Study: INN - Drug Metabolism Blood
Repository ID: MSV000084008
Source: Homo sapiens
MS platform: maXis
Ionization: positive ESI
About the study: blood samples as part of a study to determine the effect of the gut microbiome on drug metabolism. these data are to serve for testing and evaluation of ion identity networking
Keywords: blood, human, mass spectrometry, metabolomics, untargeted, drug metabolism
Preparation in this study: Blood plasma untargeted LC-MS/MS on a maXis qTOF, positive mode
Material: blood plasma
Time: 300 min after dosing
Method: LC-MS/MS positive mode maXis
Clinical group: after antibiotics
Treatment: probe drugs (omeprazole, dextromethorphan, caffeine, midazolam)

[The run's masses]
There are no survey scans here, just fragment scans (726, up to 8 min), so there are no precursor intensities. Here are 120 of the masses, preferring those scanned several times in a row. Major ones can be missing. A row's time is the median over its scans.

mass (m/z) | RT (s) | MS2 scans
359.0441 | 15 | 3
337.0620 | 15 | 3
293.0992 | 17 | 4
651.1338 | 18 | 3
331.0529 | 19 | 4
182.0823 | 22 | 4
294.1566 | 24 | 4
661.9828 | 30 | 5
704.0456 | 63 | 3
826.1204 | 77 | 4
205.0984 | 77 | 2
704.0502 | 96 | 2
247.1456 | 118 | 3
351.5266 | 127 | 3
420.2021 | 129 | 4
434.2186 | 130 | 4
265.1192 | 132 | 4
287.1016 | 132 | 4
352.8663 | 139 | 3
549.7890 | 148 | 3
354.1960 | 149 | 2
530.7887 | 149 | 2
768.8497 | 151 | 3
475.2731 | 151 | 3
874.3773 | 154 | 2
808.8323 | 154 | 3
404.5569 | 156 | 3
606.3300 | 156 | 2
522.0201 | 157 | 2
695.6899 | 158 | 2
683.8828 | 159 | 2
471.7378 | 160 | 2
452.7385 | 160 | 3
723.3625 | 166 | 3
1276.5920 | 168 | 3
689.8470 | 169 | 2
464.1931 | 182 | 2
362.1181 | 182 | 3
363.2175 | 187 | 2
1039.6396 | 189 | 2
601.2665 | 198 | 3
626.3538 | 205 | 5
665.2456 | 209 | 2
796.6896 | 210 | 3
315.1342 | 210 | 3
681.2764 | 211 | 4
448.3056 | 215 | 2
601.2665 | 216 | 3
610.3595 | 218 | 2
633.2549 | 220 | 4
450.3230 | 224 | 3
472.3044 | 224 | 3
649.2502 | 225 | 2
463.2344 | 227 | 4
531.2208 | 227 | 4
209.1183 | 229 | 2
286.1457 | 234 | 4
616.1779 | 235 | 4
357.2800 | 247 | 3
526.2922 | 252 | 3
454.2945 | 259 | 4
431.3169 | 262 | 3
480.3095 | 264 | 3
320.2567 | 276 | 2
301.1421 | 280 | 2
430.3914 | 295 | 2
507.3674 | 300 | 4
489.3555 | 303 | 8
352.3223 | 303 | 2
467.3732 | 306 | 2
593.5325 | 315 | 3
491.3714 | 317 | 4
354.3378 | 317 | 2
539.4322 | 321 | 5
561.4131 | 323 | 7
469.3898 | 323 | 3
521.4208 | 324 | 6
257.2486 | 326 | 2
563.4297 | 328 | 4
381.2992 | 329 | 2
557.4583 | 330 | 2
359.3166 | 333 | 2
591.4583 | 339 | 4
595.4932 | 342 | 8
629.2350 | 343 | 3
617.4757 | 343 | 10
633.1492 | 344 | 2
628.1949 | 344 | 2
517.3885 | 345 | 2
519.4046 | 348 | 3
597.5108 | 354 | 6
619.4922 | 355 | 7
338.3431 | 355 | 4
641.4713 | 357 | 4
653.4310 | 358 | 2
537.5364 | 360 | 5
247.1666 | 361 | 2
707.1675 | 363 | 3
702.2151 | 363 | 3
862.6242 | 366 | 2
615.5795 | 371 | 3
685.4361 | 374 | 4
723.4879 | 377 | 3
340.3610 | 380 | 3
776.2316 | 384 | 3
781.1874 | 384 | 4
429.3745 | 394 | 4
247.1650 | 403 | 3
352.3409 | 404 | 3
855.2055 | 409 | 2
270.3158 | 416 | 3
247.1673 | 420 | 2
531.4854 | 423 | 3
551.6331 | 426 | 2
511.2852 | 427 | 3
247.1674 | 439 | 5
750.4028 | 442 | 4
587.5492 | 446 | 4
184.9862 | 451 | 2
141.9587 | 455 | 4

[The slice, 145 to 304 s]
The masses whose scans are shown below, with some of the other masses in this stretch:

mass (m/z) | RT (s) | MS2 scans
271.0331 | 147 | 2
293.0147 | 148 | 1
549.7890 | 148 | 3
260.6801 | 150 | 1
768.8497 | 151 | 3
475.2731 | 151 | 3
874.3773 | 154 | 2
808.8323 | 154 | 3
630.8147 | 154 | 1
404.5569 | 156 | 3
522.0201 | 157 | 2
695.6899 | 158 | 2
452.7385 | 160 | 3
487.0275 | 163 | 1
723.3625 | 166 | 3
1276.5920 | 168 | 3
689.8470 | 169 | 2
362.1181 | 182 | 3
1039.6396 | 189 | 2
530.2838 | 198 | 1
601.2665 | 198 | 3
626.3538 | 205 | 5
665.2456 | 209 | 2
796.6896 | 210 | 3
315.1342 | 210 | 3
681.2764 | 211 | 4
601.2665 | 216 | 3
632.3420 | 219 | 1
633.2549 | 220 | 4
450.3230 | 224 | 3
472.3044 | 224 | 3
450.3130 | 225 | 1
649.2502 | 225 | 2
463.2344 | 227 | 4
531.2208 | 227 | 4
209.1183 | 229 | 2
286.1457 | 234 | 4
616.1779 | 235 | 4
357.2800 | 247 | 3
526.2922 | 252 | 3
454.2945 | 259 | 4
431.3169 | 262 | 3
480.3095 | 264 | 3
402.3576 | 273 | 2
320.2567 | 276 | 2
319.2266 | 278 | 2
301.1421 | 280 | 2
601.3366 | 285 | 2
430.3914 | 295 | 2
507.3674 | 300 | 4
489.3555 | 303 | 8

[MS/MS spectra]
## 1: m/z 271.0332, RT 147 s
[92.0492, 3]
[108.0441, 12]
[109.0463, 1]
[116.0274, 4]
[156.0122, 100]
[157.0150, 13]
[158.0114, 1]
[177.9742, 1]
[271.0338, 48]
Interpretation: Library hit: sulfamethizole; C9H10N4O2S2; [M+H]+; Cc1nnc(NS(=O)(=O)c2ccc(N)cc2)s1.
Assigned peaks: 92.0492 C6H6N+ from *c1ccc(N)cc1; 108.0441 C6H6NO+; 116.0274 C3H6N3S+; 156.0122 C6H6NO2S+ from *S(=O)(=O)c1ccc(N)cc1; 158.0114 C6H8NS2+; 271.0338 C9H11N4O2S2+ precursor

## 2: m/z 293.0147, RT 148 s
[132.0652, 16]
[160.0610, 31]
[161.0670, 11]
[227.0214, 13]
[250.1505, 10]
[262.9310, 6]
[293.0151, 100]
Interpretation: Comes out with scan 1, and the two masses fit one molecule, C9H10N4O2S2, as [M+H]+ there and [M+Na]+ here. [M+Na]+ of C9H10N4O2S2, probably sulfamethizole, Cc1nnc(NS(=O)(=O)c2ccc(N)cc2)s1. (p = 0.87) Likely class: Benzene and substituted derivatives. This ion alone may not settle the call.

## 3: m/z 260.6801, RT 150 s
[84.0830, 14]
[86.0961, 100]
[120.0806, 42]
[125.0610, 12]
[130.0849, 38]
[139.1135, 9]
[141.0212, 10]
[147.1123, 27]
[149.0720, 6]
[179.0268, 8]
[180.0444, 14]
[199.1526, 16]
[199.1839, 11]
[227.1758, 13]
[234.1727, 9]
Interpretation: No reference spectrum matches. No confident formula.

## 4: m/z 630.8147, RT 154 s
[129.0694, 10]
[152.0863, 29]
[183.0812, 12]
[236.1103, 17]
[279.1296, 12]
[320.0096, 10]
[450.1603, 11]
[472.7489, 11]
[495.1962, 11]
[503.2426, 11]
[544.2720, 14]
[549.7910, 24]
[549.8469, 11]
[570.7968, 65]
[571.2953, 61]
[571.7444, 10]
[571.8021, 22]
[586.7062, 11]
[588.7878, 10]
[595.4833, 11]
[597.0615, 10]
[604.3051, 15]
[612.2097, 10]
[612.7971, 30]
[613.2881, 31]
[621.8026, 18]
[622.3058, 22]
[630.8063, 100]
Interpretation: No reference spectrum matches. No confident formula. Neutral losses: C3H9N to 571.7444, C2H4O2 to 570.7968.

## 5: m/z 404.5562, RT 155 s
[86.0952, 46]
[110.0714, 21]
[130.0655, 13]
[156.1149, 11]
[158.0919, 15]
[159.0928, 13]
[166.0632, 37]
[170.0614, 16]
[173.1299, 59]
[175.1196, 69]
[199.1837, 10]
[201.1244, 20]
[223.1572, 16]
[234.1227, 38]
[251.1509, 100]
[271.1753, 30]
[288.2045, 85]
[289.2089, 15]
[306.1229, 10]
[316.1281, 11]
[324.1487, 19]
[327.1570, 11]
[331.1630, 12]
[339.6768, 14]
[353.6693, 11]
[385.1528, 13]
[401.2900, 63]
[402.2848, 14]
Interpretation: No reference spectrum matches. No confident formula. Low-mass fragments fit 86.0952 C5H12N+. Often a marker: 86.0952 (leucine or isoleucine immonium); isomers are possible.

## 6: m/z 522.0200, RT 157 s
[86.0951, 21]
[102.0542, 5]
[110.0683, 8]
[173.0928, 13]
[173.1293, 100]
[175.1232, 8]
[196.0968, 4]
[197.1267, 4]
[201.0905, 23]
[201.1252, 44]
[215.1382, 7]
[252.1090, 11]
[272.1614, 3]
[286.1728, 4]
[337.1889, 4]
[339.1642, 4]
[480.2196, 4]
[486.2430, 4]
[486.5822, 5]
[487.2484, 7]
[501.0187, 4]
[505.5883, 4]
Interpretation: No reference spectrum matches. No confident formula. Low-mass fragments fit 102.0542 C4H8NO2+, 86.0951 C5H12N+. Often a marker: 86.0951 (leucine or isoleucine immonium); isomers are possible.

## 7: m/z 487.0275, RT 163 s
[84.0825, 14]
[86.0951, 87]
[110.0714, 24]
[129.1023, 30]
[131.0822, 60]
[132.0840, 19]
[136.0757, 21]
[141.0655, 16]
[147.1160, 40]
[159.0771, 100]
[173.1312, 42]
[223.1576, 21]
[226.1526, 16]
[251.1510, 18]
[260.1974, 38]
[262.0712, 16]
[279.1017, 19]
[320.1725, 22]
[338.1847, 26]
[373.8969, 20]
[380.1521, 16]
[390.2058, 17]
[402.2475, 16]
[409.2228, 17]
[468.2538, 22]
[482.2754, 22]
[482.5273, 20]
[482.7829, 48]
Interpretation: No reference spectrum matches. No confident formula. Low-mass fragments fit 86.0951 C5H12N+, 84.0825 C5H10N+. Often a marker: 86.0951 (leucine or isoleucine immonium); isomers are possible.

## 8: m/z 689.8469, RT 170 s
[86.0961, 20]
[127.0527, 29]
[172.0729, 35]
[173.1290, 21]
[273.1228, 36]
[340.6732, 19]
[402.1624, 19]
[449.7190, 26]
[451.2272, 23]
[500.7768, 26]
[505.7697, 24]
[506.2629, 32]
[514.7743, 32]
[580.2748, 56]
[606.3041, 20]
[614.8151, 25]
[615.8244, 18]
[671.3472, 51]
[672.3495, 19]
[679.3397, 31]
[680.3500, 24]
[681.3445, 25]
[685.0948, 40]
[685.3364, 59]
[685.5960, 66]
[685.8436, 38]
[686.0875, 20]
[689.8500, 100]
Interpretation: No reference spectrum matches. No confident formula. Neutral losses: C2H5NO2 to 614.8151. Low-mass fragments fit 86.0961 C5H12N+. Often a marker: 86.0961 (leucine or isoleucine immonium); isomers are possible.

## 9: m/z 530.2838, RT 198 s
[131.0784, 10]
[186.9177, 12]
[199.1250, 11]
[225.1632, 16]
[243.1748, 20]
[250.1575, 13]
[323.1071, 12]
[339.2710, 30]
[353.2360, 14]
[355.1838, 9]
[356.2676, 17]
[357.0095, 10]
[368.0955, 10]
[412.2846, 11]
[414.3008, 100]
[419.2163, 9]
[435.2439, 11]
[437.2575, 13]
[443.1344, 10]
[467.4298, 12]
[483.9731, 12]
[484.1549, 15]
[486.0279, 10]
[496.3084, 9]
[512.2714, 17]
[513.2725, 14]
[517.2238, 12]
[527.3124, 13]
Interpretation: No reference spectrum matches. Ranked ion formulas (unconfirmed): C30H41KN3O3+ 0.40. Neutral losses: H2O to 512.2714.

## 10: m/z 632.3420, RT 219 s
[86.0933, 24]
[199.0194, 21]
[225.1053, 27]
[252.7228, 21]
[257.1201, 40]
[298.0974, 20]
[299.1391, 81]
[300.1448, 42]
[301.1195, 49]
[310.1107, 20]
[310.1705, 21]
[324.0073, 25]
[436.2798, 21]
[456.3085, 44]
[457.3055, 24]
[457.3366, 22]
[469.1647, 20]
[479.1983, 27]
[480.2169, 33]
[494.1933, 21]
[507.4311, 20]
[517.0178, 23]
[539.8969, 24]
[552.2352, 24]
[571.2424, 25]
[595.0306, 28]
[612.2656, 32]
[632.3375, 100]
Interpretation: Best ion formula, uncertain: C32H51NNaO10+. This ion alone may not settle the call. (p = 0.69).
Assigned peaks: 456.3085 C26H43NNaO4+; 480.2169 C22H35NNaO9+; 632.3375 C32H51NNaO10+ precursor

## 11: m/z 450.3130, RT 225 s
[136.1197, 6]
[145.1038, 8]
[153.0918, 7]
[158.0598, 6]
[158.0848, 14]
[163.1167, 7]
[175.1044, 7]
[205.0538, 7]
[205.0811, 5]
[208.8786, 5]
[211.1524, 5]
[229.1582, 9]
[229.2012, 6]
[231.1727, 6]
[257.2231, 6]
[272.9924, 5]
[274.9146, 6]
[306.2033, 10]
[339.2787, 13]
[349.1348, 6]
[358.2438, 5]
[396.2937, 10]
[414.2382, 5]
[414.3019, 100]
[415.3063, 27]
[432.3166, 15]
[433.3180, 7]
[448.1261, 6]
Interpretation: Best ion formula, uncertain: C33H40N+. Possibly formed in the source. Much of the strong signal is not assigned to this ion.

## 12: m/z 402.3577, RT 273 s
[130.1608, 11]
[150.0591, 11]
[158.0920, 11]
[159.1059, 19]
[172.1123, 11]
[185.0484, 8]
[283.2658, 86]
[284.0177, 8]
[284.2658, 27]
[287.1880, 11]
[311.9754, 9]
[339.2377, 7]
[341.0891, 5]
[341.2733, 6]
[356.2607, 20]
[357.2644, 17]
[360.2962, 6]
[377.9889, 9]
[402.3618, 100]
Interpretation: Ion formula C23H48NO4+; adduct and structure open. A better scan would help confirm this.

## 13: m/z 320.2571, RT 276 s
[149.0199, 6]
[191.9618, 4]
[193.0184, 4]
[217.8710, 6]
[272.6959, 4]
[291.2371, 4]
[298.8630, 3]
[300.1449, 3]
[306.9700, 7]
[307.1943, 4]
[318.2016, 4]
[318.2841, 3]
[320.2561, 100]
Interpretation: Best ion formula, uncertain: C20H34NO2+. A better scan would help confirm this.

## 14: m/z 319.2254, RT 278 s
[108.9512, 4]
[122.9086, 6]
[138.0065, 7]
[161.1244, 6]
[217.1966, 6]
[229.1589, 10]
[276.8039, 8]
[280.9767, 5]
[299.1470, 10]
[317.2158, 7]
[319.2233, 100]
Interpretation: Best ion formula, uncertain: C20H31O3+. A better scan would help confirm this.

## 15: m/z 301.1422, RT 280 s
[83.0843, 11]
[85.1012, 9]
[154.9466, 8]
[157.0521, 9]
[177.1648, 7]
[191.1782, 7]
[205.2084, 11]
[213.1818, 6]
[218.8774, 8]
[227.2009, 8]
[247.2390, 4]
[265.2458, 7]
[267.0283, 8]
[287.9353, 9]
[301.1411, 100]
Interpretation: Best ion formula, uncertain: C16H22NaO4+. A better scan would help confirm this.

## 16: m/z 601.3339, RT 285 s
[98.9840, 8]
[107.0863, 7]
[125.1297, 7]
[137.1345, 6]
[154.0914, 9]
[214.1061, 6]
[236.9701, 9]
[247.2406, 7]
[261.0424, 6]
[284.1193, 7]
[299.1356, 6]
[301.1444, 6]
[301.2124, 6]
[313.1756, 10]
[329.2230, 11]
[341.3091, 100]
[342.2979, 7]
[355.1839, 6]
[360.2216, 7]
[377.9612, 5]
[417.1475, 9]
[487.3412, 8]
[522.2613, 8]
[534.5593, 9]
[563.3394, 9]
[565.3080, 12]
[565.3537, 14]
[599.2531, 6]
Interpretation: A weak lead: LPI 18:0, C27H53O12P, [M+H]+. (p = 0.68).
Assigned peaks: 98.9840 H4O4P+; 107.0863 C8H11+; 137.1345 C10H17+; 247.2406 C18H31+; 261.0424 C13H9O6+; 299.1356 C11H23O9+; 341.3091 C21H41O3+; 487.3412 C23H52O8P+; 565.3080 C27H50O10P+

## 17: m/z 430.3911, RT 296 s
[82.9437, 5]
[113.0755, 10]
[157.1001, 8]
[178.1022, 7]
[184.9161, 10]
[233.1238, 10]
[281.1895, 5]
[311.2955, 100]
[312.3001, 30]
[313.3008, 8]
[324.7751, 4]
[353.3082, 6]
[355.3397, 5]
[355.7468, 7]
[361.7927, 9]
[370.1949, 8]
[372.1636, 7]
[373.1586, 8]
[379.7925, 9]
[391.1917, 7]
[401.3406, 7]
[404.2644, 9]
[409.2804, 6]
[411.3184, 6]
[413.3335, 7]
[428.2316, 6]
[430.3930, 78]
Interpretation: Best ion formula, uncertain: C25H52NO4+. A better scan would help confirm this. (p = 0.78).
Assigned peaks: 157.1001 C12H13+; 311.2955 C20H39O2+; 353.3082 C22H41O3+; 430.3930 C25H52NO4+ precursor

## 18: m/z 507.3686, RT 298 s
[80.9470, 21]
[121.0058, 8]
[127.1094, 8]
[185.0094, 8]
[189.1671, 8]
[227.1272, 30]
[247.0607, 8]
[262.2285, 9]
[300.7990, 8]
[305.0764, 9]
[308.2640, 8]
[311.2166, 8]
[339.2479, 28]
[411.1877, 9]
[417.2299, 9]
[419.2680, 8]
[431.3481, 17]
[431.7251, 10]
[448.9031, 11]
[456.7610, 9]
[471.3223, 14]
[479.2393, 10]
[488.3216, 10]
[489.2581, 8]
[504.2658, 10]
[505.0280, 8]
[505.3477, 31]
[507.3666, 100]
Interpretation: Best ion formula, uncertain: C28H52NaO6+. A better scan would help confirm this.

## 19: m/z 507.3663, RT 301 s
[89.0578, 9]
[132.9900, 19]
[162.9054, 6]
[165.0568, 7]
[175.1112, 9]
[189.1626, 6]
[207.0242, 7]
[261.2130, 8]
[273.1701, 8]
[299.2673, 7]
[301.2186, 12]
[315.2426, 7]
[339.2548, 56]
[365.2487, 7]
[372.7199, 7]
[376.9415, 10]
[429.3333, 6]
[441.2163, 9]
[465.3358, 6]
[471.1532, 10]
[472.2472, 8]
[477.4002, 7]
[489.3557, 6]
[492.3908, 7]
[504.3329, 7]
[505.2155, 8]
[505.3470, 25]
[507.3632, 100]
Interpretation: Best ion formula, uncertain: C28H52NaO6+. A better scan would help confirm this.

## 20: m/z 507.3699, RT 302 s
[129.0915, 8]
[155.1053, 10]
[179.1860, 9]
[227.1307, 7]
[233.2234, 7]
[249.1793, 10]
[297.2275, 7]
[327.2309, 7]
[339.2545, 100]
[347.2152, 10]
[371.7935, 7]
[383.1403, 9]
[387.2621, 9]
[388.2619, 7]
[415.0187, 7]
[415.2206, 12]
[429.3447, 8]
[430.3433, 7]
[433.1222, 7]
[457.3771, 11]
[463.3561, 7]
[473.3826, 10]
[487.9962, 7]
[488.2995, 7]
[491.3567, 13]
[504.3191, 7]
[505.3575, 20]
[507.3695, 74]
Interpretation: Best ion formula, uncertain: C28H52NaO6+. A better scan would help confirm this. (p = 0.69).
Assigned peaks: 129.0915 C7H13O2+; 227.1307 C12H19O4+; 507.3695 C28H52NaO6+ precursor

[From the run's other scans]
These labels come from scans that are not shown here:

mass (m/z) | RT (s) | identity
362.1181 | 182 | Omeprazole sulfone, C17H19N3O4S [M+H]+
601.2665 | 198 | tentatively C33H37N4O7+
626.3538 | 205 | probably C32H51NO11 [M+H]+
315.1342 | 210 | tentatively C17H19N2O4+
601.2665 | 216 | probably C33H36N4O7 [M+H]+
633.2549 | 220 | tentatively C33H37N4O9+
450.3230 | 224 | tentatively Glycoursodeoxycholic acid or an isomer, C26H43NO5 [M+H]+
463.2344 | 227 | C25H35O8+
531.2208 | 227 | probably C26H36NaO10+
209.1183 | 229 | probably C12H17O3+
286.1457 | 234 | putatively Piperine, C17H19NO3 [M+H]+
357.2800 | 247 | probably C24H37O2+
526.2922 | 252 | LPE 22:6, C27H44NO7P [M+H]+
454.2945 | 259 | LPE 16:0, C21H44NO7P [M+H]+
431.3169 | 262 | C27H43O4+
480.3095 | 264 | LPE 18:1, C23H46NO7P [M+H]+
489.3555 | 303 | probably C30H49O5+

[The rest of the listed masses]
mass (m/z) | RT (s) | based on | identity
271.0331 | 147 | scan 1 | putatively sulfamethizole, C9H10N4O2S2 [M+H]+, often an added standard
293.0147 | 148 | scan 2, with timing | probably [M+Na]+ of the molecule that gives 271.0331 (putatively sulfamethizole), often an added standard
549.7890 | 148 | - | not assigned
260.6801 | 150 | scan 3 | not assigned
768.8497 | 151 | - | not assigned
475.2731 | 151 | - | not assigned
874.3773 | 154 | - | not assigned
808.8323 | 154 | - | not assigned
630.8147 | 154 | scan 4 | not assigned
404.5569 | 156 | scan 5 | not assigned
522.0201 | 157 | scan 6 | not assigned
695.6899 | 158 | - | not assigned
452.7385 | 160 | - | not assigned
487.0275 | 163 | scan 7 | not assigned
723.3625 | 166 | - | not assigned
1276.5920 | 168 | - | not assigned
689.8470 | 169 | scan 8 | not assigned
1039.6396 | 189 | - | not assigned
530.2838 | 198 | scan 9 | not assigned
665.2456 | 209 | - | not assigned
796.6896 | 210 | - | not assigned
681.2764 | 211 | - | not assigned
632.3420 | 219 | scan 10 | tentatively C32H51NNaO10+
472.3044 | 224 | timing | probably [M+Na]+ of the molecule that gives 450.3230 (tentatively Glycoursodeoxycholic acid or an isomer)
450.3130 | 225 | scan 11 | tentatively C33H40N+ (the spectrum may be mixed)
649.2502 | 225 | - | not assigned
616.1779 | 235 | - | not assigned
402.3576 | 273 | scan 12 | probably C23H48NO4+
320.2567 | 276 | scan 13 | tentatively C20H34NO2+
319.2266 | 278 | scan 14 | tentatively C20H31O3+
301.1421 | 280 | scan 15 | tentatively C16H22NaO4+
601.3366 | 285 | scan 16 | tentatively LPI 18:0, C27H53O12P [M+H]+
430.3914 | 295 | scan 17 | tentatively C25H52NO4+
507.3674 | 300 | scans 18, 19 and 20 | tentatively C28H52NaO6+

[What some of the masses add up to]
- At 147 s, 2 masses probably come from one molecule, putatively sulfamethizole (C9H10N4O2S2), often an added standard: 271.0331 [M+H]+ and 293.0147 [M+Na]+.
- At 224 s, 2 masses probably come from one molecule, tentatively Glycoursodeoxycholic acid or an isomer (C26H43NO5): 450.3230 [M+H]+ and 472.3044 [M+Na]+.